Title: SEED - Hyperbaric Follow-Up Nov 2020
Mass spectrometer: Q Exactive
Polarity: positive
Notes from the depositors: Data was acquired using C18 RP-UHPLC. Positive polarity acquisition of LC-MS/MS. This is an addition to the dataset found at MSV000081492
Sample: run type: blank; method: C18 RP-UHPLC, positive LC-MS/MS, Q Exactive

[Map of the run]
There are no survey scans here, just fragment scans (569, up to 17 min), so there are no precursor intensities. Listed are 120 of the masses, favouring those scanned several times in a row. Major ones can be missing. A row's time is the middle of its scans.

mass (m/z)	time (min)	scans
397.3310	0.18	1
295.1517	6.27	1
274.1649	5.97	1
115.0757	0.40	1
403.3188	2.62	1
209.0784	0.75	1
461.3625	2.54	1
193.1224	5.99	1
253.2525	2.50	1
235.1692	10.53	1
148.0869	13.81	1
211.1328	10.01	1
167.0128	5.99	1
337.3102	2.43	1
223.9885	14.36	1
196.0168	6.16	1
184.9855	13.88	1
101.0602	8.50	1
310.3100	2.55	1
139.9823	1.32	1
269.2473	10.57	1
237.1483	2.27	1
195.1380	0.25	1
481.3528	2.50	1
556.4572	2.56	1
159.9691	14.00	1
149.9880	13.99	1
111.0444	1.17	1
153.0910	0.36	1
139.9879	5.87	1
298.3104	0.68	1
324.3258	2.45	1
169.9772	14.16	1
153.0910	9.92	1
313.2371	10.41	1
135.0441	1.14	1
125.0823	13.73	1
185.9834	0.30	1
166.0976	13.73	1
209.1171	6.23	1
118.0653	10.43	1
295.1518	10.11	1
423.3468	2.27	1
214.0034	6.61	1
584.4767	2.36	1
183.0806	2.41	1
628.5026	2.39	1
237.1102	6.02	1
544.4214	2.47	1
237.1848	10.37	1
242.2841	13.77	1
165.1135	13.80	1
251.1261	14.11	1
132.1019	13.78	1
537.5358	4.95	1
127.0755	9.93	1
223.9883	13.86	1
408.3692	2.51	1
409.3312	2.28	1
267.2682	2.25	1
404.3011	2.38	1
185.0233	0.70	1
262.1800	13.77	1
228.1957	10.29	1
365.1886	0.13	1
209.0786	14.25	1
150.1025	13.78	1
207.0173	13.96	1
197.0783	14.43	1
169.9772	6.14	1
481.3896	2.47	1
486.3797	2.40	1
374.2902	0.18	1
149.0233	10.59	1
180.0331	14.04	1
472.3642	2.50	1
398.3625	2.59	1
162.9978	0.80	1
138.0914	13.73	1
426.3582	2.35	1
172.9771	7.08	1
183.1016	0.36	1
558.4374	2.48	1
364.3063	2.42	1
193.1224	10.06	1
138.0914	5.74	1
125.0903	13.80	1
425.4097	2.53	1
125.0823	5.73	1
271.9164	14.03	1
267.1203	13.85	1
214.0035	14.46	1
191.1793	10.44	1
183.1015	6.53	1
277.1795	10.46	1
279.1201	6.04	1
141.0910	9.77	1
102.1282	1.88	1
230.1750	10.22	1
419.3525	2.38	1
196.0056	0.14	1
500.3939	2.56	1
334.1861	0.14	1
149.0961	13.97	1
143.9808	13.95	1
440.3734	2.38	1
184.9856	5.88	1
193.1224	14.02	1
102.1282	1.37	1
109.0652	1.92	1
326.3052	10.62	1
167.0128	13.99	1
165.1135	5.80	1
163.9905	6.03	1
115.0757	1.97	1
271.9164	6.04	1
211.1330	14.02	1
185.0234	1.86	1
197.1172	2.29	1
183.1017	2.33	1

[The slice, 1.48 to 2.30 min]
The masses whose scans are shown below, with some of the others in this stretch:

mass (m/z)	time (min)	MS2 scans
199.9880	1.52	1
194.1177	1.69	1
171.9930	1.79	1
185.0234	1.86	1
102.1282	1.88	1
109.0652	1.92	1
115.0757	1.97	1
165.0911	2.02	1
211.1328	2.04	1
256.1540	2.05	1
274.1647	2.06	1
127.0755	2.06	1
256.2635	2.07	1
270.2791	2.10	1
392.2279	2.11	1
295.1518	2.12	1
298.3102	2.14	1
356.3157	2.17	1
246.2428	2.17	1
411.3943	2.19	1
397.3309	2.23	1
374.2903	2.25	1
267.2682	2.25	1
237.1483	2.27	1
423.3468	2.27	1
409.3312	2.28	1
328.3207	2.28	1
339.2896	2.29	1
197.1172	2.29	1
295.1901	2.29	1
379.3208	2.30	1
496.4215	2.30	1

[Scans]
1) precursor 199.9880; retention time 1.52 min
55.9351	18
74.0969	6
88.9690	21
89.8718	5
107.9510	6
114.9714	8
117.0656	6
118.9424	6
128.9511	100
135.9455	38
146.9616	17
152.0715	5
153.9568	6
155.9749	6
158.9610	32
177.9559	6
Reads as inorganic or metal-containing ion. Estimated probability 0.80.

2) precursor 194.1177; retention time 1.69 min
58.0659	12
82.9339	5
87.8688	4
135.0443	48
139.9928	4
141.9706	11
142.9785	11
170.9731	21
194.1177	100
Precursor loses C3H9N to 135.0443. Ion C11H16NO2+, likely [M+H]+ of C11H15NO2; structure open. This scan alone may not settle the call. Estimated probability 0.86.
Possible structures for C11H15NO2 [M+H]+ (probability):
  1,3-Benzodioxolylbutanamine, CCC(N)Cc1ccc2c(c1)OCO2, p=0.10
  3-[[ethyl(methyl)amino]methyl]benzoic acid, CCN(C)Cc1cccc(C(=O)O)c1, p=0.05
  CNC(C)Cc1cccc(C(=O)O)c1 (in silico), p=0.04
  something else, p=0.81

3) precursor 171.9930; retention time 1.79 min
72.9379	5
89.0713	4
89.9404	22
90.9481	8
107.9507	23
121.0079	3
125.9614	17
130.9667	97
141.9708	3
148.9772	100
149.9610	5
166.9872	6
Reads as inorganic or metal-containing ion. Estimated probability 0.80.

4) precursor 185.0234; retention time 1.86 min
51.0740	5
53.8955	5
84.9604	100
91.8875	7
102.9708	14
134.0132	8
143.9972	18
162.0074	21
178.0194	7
Probably not a sample metabolite as such: calcium adduct ion, CaC5H9N2O3+. Estimated probability 0.93.

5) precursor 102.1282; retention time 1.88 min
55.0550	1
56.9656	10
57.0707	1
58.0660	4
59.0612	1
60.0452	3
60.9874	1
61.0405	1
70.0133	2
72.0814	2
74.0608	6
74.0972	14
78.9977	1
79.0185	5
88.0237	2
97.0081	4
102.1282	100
Precursor loses C2H4 to 74.0972. Ion C6H16N+, likely [M+H]+ of C6H15N; structure open.

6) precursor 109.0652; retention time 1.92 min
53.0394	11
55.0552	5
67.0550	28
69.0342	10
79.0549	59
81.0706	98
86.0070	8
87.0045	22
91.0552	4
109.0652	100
Ion formula C7H9O+; adduct and structure open. Estimated probability 1.00.

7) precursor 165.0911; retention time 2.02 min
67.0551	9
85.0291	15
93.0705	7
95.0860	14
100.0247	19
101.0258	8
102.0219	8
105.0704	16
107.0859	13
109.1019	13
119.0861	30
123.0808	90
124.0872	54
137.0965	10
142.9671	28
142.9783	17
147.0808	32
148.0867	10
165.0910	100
Ion formula C10H13O2+; adduct and structure open. Estimated probability 1.00.

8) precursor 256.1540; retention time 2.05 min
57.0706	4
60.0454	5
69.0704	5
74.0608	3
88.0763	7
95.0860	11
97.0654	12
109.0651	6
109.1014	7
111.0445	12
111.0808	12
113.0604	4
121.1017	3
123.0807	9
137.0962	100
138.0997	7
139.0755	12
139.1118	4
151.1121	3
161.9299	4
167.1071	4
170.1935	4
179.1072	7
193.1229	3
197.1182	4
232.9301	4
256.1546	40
Assigned ions: 139.0755 C8H11O2+, 137.0962 C9H13O+, 111.0808 C7H11O+, 111.0445 C6H7O2+, 97.0654 C6H9O+, 95.0860 C7H11+. Ion formula C13H22NO4+; adduct and structure open. Estimated probability 0.98.

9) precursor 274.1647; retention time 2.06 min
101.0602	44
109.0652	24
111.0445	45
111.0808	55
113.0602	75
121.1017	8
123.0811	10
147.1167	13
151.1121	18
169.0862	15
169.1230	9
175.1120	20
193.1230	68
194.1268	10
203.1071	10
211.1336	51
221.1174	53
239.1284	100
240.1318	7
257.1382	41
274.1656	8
Ion formula C13H24NO5+; adduct and structure open. Estimated probability 1.00.

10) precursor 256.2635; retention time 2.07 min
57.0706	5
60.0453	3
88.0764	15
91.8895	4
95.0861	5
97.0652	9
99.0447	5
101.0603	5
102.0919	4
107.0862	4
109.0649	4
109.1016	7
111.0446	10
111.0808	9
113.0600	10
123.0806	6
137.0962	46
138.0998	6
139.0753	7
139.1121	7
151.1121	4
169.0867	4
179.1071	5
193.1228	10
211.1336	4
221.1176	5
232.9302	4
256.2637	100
Ion C16H34NO+, likely [M+H]+ of C16H33NO; structure open.

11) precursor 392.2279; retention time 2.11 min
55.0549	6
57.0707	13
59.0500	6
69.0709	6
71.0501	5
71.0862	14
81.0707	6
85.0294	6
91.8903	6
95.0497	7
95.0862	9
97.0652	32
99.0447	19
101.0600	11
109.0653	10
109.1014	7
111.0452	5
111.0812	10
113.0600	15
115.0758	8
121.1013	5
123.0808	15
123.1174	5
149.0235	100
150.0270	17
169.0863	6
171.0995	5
Assigned product ions: 149.0235 C8H5O3+, 99.0447 C5H7O2+, 97.0652 C6H9O+. Best ion formula, uncertain: C18H34NO8+. Estimated probability 0.76.

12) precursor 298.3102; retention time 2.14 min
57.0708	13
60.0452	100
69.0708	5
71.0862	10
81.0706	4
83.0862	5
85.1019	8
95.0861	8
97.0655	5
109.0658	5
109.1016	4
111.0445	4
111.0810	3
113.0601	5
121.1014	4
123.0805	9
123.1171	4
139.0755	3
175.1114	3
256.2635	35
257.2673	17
Precursor loses C3H6 to 256.2635. Fragments with one fitting formula: 97.0655 C6H9O+, 95.0861 C7H11+, 85.1019 C6H13+, 83.0862 C6H11+, 71.0862 C5H11+. No formula scored well. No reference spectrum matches.

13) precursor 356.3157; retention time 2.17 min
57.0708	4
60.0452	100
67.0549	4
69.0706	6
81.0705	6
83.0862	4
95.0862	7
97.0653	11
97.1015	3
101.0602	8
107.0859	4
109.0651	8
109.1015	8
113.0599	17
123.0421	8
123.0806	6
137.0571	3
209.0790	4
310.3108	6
Peaks explained: 113.0599 C6H9O2+, 97.0653 C6H9O+, 60.0452 C2H6NO+. Ion C21H42NO3+, likely [M+H]+ of C21H41NO3; structure open. Estimated probability 0.93.

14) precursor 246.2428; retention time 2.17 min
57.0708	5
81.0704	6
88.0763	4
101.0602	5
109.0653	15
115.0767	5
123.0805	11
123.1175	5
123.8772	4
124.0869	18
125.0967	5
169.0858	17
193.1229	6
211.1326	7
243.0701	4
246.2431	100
Best ion formula, uncertain: C14H32NO2+. This spectrum alone may not be enough to confirm it.

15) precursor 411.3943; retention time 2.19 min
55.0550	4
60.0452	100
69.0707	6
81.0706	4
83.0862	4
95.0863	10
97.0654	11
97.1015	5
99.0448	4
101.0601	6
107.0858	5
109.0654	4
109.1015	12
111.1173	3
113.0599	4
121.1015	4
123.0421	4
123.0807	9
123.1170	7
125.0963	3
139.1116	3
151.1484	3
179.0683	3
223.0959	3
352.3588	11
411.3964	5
Fragments with one fitting formula: 123.1170 C9H15+, 109.1015 C8H13+, 101.0601 C5H9O2+, 97.0654 C6H9O+, 95.0863 C7H11+. No formula scored well. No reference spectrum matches.

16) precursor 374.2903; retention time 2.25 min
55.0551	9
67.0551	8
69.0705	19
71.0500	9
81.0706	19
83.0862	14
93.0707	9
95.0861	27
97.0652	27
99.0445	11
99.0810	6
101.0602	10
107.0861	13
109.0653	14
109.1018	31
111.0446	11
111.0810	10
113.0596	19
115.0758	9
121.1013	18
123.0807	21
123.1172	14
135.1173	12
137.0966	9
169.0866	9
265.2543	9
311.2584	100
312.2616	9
Peaks explained: 311.2584 C19H35O3+, 113.0596 C6H9O2+, 109.1018 C8H13+, 97.0652 C6H9O+, 95.0861 C7H11+, 69.0705 C5H9+. Ion C20H40NO5+, likely [M+NH4]+ of C20H36O5; structure open. Estimated probability 0.91.

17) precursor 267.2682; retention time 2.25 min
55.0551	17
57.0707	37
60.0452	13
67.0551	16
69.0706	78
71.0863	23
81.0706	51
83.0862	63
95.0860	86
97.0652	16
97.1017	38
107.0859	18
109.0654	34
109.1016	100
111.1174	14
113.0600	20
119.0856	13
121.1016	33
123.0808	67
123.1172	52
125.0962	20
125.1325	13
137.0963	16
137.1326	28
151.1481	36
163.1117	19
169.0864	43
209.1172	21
Ion C18H35O+, likely [M+H]+ of C18H34O; structure open. Estimated probability 0.92.
Possible structures for C18H34O [M+H]+ (probability):
  6,10,14-trimethylpentadec-13-en-2-one, CC(=O)CCCC(C)CCCC(C)CCC=C(C)C, p=0.19
  3,7,11-trimethyl-4-prop-1-en-2-yldodec-1-en-3-ol, C=CC(C)(O)C(CCC(C)CCCC(C)C)C(=C)C, p=0.04
  something else, p=0.77

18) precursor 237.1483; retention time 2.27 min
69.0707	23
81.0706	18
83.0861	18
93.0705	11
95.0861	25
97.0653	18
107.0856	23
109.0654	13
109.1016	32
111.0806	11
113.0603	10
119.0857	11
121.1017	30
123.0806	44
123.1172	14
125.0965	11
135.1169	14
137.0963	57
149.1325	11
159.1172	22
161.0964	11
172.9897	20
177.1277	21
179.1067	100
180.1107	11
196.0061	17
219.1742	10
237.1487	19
Ion C14H21O3+, likely [M+H]+ of C14H20O3; structure open. Estimated probability 0.80.
Possible structures for C14H20O3 [M+H]+ (probability):
  CC(=O)C=C(C)C12OOC(C=C1C)CC2(C)C, p=0.16
  something else, p=0.84

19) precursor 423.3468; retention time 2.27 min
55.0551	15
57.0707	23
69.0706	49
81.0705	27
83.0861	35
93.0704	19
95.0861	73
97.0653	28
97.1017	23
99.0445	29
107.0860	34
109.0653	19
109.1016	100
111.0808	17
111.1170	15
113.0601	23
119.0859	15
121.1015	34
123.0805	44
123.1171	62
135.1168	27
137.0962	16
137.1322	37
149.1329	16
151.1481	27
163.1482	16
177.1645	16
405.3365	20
Assigned product ions: 123.1171 C9H15+, 109.1016 C8H13+, 95.0861 C7H11+. Ion C26H47O4+, likely [M+H]+ of C26H46O4; structure open. Estimated probability 0.79.

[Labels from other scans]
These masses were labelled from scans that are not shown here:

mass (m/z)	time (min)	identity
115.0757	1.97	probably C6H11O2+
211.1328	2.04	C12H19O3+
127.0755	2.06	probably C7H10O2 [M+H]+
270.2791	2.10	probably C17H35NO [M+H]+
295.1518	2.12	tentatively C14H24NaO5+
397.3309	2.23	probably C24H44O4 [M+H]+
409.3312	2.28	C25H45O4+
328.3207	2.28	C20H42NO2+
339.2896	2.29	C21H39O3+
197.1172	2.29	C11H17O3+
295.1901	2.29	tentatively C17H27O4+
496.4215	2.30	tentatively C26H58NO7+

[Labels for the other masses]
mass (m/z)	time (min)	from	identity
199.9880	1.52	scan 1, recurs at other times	probably an inorganic or metal-containing ion (perhaps background, or a peak's tail)
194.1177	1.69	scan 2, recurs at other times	probably C11H15NO2 [M+H]+ (perhaps background, or a peak's tail)
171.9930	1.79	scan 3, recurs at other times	probably an inorganic or metal-containing ion (perhaps background, or a peak's tail)
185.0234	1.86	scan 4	probably a calcium adduct ion
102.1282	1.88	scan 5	probably C6H15N [M+H]+
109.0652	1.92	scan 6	C7H9O+
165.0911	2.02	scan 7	C10H13O2+
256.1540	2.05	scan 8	C13H22NO4+
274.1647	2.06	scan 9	C13H24NO5+
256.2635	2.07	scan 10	probably C16H33NO [M+H]+
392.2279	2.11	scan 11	tentatively C18H34NO8+
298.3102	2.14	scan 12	unknown
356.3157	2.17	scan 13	probably C21H41NO3 [M+H]+
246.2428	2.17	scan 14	tentatively C14H32NO2+
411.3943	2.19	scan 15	unknown
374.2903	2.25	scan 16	probably C20H36O5 [M+NH4]+
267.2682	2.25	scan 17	probably C18H34O [M+H]+
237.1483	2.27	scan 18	probably C14H20O3 [M+H]+
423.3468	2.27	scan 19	probably C26H46O4 [M+H]+
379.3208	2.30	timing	probably [M+H-H2O]+ of the molecule that gives 397.3309 (C24H44O4)

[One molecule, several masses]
- At 2.23 min, 2 masses probably come from one molecule, C24H44O4: 397.3309 [M+H]+ and 379.3208 [M+H-H2O]+.